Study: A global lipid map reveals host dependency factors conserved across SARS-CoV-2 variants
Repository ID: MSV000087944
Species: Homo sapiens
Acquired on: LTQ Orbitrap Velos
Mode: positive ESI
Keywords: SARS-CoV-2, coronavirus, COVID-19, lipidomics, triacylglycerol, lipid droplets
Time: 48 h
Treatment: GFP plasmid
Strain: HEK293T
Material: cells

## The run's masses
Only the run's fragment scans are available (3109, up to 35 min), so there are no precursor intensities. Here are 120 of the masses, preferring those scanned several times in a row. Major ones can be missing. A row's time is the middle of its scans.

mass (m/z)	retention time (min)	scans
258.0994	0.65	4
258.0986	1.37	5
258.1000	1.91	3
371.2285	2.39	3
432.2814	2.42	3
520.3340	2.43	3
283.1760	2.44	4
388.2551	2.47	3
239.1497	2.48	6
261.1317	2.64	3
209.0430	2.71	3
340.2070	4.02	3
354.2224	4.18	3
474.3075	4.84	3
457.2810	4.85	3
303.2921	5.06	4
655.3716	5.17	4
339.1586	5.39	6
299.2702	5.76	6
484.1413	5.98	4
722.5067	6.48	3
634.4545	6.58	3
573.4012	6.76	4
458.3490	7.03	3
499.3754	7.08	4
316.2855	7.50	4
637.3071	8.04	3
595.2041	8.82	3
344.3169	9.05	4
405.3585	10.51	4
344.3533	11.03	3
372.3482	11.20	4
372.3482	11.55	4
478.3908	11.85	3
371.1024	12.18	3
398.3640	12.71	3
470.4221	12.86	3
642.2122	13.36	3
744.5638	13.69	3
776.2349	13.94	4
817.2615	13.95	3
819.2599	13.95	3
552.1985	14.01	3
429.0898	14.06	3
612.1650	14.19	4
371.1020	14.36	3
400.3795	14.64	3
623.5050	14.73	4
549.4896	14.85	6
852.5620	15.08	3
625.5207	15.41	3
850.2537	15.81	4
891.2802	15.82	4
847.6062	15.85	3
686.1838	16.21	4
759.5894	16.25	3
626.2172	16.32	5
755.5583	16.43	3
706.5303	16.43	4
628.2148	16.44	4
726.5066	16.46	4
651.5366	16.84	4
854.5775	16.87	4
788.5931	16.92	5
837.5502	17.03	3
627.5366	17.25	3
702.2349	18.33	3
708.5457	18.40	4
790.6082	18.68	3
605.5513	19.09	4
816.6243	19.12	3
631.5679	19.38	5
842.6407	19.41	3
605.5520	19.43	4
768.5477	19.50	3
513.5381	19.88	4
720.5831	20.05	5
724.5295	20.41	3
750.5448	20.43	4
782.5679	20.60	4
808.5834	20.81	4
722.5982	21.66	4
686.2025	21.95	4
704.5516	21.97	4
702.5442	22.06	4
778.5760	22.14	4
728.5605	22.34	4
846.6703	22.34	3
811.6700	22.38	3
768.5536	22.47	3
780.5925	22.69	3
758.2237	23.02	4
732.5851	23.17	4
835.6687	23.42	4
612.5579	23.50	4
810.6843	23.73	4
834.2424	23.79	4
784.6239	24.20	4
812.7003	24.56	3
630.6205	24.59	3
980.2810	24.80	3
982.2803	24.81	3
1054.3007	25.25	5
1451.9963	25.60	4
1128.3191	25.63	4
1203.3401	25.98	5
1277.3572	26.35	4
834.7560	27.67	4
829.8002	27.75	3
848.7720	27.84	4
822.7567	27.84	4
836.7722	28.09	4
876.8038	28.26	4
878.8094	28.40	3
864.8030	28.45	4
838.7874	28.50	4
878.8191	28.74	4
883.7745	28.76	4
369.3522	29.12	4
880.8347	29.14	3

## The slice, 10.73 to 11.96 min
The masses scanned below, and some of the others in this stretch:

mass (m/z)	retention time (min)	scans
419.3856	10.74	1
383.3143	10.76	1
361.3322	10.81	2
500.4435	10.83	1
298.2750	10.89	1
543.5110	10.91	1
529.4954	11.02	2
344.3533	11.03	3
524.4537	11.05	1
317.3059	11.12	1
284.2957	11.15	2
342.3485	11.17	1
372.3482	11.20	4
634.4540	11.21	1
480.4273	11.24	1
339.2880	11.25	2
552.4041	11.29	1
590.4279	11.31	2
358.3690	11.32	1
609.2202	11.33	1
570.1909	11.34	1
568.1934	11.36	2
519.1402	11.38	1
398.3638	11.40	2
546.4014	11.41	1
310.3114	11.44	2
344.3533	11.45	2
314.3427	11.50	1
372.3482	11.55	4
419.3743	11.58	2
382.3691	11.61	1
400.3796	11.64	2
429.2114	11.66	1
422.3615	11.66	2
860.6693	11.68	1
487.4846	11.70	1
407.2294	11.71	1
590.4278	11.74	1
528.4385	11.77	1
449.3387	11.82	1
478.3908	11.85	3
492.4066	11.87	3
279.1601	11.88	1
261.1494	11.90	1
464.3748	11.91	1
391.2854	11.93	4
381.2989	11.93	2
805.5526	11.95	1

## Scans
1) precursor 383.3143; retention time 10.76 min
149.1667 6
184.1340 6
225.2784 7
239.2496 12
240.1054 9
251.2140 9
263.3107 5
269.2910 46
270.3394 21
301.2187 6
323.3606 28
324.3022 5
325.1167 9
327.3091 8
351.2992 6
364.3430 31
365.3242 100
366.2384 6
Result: Composition C21H44NaO4+; not identified further. This ion alone may not settle the call. Much of the strong signal is not assigned to this ion.

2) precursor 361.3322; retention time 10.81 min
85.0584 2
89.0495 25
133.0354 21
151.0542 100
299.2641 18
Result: Composition C21H45O4+; not identified further. A better scan would help confirm this.

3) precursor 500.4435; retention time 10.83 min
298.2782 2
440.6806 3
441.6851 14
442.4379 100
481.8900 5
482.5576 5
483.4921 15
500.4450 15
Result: Candidate ion formulas, none certain: C28H58N3O4+, score 0.10.

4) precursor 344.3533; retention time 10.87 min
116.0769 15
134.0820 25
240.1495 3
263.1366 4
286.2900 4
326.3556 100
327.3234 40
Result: Ion formula probably C21H46NO2+. Much of the strong signal is not assigned to this ion.

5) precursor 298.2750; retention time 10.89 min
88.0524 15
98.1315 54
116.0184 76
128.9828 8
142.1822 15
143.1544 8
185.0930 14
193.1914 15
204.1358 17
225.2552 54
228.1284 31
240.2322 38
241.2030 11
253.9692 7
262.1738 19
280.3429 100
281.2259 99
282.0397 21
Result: Composition C18H36NO2+; not identified further. Much of the strong signal is not assigned to this ion.

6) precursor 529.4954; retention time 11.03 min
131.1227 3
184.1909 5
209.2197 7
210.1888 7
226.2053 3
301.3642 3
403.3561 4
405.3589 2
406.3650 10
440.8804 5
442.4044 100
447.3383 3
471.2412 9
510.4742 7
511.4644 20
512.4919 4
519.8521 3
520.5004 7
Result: Candidate ion formulas, none certain: C31H65N2O4+, score 0.10.

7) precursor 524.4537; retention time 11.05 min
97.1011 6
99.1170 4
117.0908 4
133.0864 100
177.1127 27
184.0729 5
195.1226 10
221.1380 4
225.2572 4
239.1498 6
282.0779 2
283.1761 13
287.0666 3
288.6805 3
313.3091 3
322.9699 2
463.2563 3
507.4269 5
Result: Likely formula C28H58O7 ([M+NH4]+, ion C28H62NO7+). (p = 0.98).
Possible structures for C28H58O7 [M+NH4]+ (probability): CCCCCCCCCCCCCCCCOCCOCCOCCOCCOCCOCCO 0.47 | other 0.53
Fragment ions: m/z 97.1011 C7H13+ | m/z 99.1170 C7H15+ | m/z 117.0908 C6H13O2+ | m/z 195.1226 C8H19O5+ | m/z 239.1498 C10H23O6+ | m/z 283.1761 C12H27O7+ | m/z 507.4269 C28H59O7+ (loss of NH3)

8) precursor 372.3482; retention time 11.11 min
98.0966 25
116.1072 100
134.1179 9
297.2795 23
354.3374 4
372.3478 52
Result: Likely formula C22H45NO3 ([M+H]+, ion C22H46NO3+). (p = 0.96).
Possible structures for C22H45NO3 [M+H]+ (probability): N,N-bis(2-hydroxypropyl)hexadecanamide, CCCCCCCCCCCCCCCC(=O)N(CC(C)O)CC(C)O 0.10 | other 0.90
Fragment ions: m/z 98.0966 C6H12N+ | m/z 116.1072 C6H14NO+ | m/z 134.1179 C6H16NO2+ | m/z 297.2795 C19H37O2+ (loss of C3H9NO) | m/z 372.3478 precursor

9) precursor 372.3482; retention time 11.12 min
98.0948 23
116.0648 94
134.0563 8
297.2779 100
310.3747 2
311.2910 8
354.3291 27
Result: Ion formula probably C22H46NO3+.

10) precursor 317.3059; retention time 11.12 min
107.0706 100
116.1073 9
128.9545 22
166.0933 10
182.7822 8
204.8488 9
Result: Ion formula probably C19H41O3+. (p = 0.68).
Fragment ions: m/z 107.0706 C4H11O3+

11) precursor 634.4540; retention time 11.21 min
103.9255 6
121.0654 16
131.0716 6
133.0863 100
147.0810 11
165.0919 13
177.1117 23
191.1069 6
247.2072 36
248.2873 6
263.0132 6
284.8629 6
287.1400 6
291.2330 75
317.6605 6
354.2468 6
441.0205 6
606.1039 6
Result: Nonoxynol-9, CCCCCCCCCc1ccc(OCCOCCOCCOCCOCCOCCOCCOCCOCCO)cc1 or a close isomer (C33H60O10, [M+NH4]+). (p = 0.96).
Possible structures for C33H60O10 [M+NH4]+ (probability): Nonoxynol-9, CCCCCCCCCc1ccc(OCCOCCOCCOCCOCCOCCOCCOCCOCCO)cc1 0.32 | CCC(C)CC(C)(CC)c1ccc(OCCOCCOCCOCCOCCOCCOCCOCCOCCO)cc1 0.06 | CCC(C)CCC(CC)c1ccc(OCCOCCOCCOCCOCCOCCOCCOCCOCCO)cc1 0.05 | CCCCCCC(C)(C)c1ccc(OCCOCCOCCOCCOCCOCCOCCOCCOCCO)cc1 0.04 | other 0.53
Fragment ions: m/z 121.0654 C8H9O+ | m/z 131.0716 C6H11O3+ | m/z 133.0863 C6H13O3+ | m/z 147.0810 C10H11O+ | m/z 165.0919 C10H13O2+ | m/z 191.1069 C12H15O2+ | m/z 247.2072 C17H27O+ | m/z 291.2330 C19H31O2+

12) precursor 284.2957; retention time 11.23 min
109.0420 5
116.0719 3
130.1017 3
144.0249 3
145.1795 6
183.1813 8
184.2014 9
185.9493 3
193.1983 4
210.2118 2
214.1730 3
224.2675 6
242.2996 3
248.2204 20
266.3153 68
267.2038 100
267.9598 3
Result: Ion formula probably C18H38NO+. Much of the strong signal is not assigned to this ion.

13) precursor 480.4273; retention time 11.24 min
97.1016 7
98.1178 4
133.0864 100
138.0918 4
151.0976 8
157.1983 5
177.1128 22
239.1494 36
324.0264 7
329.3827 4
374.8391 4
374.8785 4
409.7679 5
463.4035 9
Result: [M+NH4]+ of C26H54O6; a weak lead is 2-[2-[2-[2-(2-hexadecoxyethoxy)ethoxy]ethoxy]ethoxy]ethanol, CCCCCCCCCCCCCCCCOCCOCCOCCOCCOCCO or something close to it. (p = 0.51).
Fragment ions: m/z 97.1016 C7H13+ | m/z 151.0976 C6H15O4+ | m/z 239.1494 C10H23O6+

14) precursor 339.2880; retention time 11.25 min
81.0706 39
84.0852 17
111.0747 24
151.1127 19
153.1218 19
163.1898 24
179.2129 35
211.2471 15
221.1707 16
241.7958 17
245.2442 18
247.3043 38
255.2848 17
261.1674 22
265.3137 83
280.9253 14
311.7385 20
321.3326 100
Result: By mass alone: 81.0706 C6H9+.

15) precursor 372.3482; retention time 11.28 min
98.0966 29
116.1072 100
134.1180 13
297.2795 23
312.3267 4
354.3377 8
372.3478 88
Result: Likely formula C22H45NO3 ([M+H]+, ion C22H46NO3+). (p = 0.96).
Possible structures for C22H45NO3 [M+H]+ (probability): N,N-bis(2-hydroxypropyl)hexadecanamide, CCCCCCCCCCCCCCCC(=O)N(CC(C)O)CC(C)O 0.10 | other 0.90
Fragment ions: m/z 98.0966 C6H12N+ | m/z 116.1072 C6H14NO+ | m/z 134.1180 C6H16NO2+ | m/z 297.2795 C19H37O2+ (loss of C3H9NO) | m/z 312.3267 C20H42NO+ (loss of C2H4O2) | m/z 354.3377 C22H44NO2+ (loss of H2O) | m/z 372.3478 precursor

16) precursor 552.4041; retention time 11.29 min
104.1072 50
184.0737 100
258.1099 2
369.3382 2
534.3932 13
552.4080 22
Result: Level 3: LPC 20:0 | C28H58NO7P | [M+H]+. The spectrum gives chain length, not branching or attachment site.
Fragment ions: m/z 104.1072 C5H14NO+ | m/z 184.0737 C5H15NO4P+ | m/z 534.3932 C28H57NO6P+ (loss of H2O) | m/z 552.4080 precursor

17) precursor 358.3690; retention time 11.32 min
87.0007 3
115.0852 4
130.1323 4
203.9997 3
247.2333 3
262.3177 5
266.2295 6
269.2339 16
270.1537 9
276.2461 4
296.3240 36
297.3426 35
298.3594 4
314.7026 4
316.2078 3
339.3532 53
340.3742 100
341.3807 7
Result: Ion formula probably C22H48NO2+. Much of the strong signal is not assigned to this ion.

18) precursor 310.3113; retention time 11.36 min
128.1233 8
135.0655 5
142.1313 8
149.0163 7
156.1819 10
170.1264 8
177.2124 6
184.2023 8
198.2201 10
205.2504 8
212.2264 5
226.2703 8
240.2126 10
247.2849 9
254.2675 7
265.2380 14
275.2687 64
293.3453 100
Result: Ion formula probably C20H40NO+. A better scan would help confirm this. Much of the strong signal is not assigned to this ion.

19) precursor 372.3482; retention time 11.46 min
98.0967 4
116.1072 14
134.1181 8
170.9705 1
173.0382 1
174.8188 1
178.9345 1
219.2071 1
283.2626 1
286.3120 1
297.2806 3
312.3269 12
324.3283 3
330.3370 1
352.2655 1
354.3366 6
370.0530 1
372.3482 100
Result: Likely formula C22H45NO3 ([M+H]+, ion C22H46NO3+). (p = 0.93). Class: Fatty Acyls.
Possible structures for C22H45NO3 [M+H]+ (probability): N,N-bis(2-hydroxypropyl)hexadecanamide, CCCCCCCCCCCCCCCC(=O)N(CC(C)O)CC(C)O 0.10 | other 0.90
Fragment ions: m/z 98.0967 C6H12N+ | m/z 116.1072 C6H14NO+ | m/z 134.1181 C6H16NO2+ | m/z 286.3120 C18H40NO+ (loss of C4H6O2) | m/z 297.2806 C19H37O2+ (loss of C3H9NO) | m/z 312.3269 C20H42NO+ (loss of C2H4O2) | m/z 354.3366 C22H44NO2+ (loss of H2O) | m/z 372.3482 precursor

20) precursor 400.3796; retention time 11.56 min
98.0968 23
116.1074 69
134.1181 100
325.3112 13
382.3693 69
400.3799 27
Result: Likely formula C24H49NO3 ([M+H]+, ion C24H50NO3+). (p = 0.99).
Possible structures for C24H49NO3 [M+H]+ (probability): N,N-bis(2-hydroxypropyl)octadecanamide, CCCCCCCCCCCCCCCCCC(=O)N(CC(C)O)CC(C)O 0.23 | other 0.77
Fragment ions: m/z 98.0968 C6H12N+ | m/z 116.1074 C6H14NO+ | m/z 134.1181 C6H16NO2+ | m/z 325.3112 C21H41O2+ (loss of C3H9NO) | m/z 382.3693 C24H48NO2+ (loss of H2O) | m/z 400.3799 precursor

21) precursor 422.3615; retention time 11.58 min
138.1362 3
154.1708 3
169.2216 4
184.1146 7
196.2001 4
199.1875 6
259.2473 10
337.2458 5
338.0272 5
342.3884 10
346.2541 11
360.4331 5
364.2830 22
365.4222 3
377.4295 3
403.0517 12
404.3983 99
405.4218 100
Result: Appears at about the same time as scan 20, and together they fit one molecule, C24H49NO3, as [M+H]+ there and [M+Na]+ here. The ion is then C24H49NNaO3+.

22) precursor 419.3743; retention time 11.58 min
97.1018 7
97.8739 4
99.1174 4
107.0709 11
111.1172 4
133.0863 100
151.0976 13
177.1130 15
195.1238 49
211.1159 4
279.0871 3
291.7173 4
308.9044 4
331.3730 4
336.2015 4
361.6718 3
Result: Likely formula C24H50O5 ([M+H]+, ion C24H51O5+). (p = 0.97).
Possible structures for C24H50O5 [M+H]+ (probability): 2-[2-[2-(2-hexadecoxyethoxy)ethoxy]ethoxy]ethanol, CCCCCCCCCCCCCCCCOCCOCCOCCOCCO 0.46 | other 0.54
Fragment ions: m/z 97.1018 C7H13+ | m/z 99.1174 C7H15+ | m/z 107.0709 C4H11O3+ | m/z 151.0976 C6H15O4+ | m/z 195.1238 C8H19O5+

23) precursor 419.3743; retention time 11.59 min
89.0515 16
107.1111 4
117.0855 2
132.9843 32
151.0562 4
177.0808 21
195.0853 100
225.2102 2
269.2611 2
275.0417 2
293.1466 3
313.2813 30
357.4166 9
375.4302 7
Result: Composition C24H51O5+; not identified further. A better scan would help confirm this. Much of the strong signal is not assigned to this ion.

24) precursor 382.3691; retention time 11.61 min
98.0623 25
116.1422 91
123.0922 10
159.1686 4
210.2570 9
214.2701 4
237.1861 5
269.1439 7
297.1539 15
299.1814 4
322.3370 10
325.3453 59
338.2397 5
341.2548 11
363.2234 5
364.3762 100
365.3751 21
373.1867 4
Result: Ion formula probably C24H48NO2+. A better scan would help confirm this.

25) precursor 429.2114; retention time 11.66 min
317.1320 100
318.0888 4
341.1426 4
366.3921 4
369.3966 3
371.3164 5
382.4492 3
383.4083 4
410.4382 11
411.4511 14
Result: Ion formula probably C20H38NaO4S2+. A better scan would help confirm this. Much of the strong signal is not assigned to this ion.

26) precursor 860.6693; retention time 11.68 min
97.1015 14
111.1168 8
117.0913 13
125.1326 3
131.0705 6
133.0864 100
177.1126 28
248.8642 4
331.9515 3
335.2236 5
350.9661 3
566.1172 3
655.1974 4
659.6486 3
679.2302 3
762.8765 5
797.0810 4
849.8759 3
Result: [M+NH4]+ of C44H90O14; a weak lead is CCCCCCCCCCCCCCCCCCOCCOCCOCCOCCOCCOCCOCCOCCOCCOCCOCCOCCOCCO or something close to it. (p = 0.51). Class: Organooxygen compounds.
Fragment ions: m/z 97.1015 C7H13+ | m/z 111.1168 C8H15+ | m/z 117.0913 C6H13O2+ | m/z 131.0705 C6H11O3+ | m/z 133.0864 C6H13O3+ | m/z 177.1126 C8H17O4+ | m/z 335.2236 C20H31O4+

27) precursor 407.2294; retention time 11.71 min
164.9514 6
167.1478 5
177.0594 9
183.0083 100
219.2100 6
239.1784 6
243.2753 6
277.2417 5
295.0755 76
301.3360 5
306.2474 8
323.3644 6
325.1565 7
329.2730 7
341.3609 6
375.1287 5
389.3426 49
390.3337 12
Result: Ion formula probably C20H39O4S2+. A better scan would help confirm this. Much of the strong signal is not assigned to this ion.

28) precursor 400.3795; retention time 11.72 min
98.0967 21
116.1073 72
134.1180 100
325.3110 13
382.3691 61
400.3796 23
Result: Likely formula C24H49NO3 ([M+H]+, ion C24H50NO3+). (p = 0.99).
Possible structures for C24H49NO3 [M+H]+ (probability): N,N-bis(2-hydroxypropyl)octadecanamide, CCCCCCCCCCCCCCCCCC(=O)N(CC(C)O)CC(C)O 0.23 | other 0.77
Fragment ions: m/z 98.0967 C6H12N+ | m/z 116.1073 C6H14NO+ | m/z 134.1180 C6H16NO2+ | m/z 325.3110 C21H41O2+ (loss of C3H9NO) | m/z 382.3691 C24H48NO2+ (loss of H2O) | m/z 400.3796 precursor

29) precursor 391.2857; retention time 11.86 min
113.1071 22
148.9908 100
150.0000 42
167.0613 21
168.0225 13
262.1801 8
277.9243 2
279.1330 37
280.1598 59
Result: Composition C24H39O4+; not identified further. A better scan would help confirm this. Much of the strong signal is not assigned to this ion.

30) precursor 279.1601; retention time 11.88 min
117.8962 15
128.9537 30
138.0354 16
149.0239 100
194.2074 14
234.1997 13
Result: Likely formula C16H22O4 ([M+H]+, ion C16H23O4+). (p = 0.74).
Possible structures for C16H22O4 [M+H]+ (probability): Diisobutyl phthalate, CC(C)COC(=O)c1ccccc1C(=O)OCC(C)C 0.18 | Octyl hydrogen phthalate, CCCCCCCCOC(=O)c1ccccc1C(=O)O 0.04 | Dibutyl phthalate, CCCCOC(=O)c1ccccc1C(=O)OCCCC 0.04 | other 0.74
Fragment ions: m/z 149.0239 C8H5O3+

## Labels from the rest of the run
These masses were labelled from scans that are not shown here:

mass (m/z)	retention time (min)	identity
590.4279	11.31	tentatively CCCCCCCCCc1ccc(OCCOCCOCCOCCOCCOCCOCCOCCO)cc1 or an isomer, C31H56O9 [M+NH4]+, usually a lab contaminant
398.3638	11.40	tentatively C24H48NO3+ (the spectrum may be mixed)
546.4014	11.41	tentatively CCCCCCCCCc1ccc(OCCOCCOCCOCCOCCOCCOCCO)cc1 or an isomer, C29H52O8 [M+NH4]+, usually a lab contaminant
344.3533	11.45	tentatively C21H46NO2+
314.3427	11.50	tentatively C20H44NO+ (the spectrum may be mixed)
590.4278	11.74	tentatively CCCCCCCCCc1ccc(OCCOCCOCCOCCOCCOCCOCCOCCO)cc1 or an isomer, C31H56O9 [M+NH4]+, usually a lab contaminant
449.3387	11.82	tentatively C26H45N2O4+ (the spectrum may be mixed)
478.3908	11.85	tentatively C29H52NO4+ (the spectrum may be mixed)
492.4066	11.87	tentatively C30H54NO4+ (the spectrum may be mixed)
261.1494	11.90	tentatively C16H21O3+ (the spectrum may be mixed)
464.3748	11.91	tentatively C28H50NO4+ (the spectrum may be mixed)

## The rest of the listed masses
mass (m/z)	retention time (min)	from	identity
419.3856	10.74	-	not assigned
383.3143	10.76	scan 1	probably C21H44NaO4+ (the spectrum may be mixed)
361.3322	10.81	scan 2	probably C21H45O4+
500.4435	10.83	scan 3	not assigned
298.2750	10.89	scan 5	probably C18H36NO2+ (the spectrum may be mixed)
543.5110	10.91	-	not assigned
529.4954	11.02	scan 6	not assigned
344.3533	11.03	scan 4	tentatively C21H46NO2+ (the spectrum may be mixed)
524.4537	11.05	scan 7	probably C28H58O7 [M+NH4]+
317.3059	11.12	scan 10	tentatively C19H41O3+
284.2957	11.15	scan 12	tentatively C18H38NO+ (the spectrum may be mixed)
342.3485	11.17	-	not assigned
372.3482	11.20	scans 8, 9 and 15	probably C22H45NO3 [M+H]+
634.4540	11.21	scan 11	Nonoxynol-9 or an isomer, C33H60O10 [M+NH4]+, usually a lab contaminant
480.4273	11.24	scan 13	tentatively 2-[2-[2-[2-(2-hexadecoxyethoxy)ethoxy]ethoxy]ethoxy]ethanol or an isomer, C26H54O6 [M+NH4]+, usually a lab contaminant
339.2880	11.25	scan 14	not assigned
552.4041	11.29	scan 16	LPC 20:0, C28H58NO7P [M+H]+
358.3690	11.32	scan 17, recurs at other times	tentatively C22H48NO2+ (the spectrum may be mixed) (perhaps background, or a peak's tail)
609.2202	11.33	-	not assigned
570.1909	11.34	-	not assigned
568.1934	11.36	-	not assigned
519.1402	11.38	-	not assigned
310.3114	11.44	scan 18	tentatively C20H40NO+ (the spectrum may be mixed)
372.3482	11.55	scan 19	probably C22H45NO3 [M+H]+
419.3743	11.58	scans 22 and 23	probably C24H50O5 [M+H]+
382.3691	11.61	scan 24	tentatively C24H48NO2+
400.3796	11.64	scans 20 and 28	probably C24H49NO3 [M+H]+
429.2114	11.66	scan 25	tentatively C20H38NaO4S2+ (the spectrum may be mixed)
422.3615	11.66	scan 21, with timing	probably [M+Na]+ of the molecule that gives 400.3796 (C24H49NO3)
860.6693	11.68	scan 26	tentatively CCCCCCCCCCCCCCCCCCOCCOCCOCCOCCOCCOCCOCCOCCOCCOCCOCCOCCOCCO or an isomer, C44H90O14 [M+NH4]+, usually a lab contaminant
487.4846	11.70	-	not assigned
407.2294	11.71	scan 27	tentatively C20H39O4S2+ (the spectrum may be mixed)
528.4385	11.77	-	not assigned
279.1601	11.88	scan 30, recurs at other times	probably C16H22O4 [M+H]+ (perhaps background, or a peak's tail)
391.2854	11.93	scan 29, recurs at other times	probably C24H39O4+ (the spectrum may be mixed) (perhaps background, or a peak's tail)
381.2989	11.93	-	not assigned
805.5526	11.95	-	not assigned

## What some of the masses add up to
- At 11.64 min, 2 masses probably come from one molecule, C24H49NO3: 400.3796 [M+H]+ and 422.3615 [M+Na]+.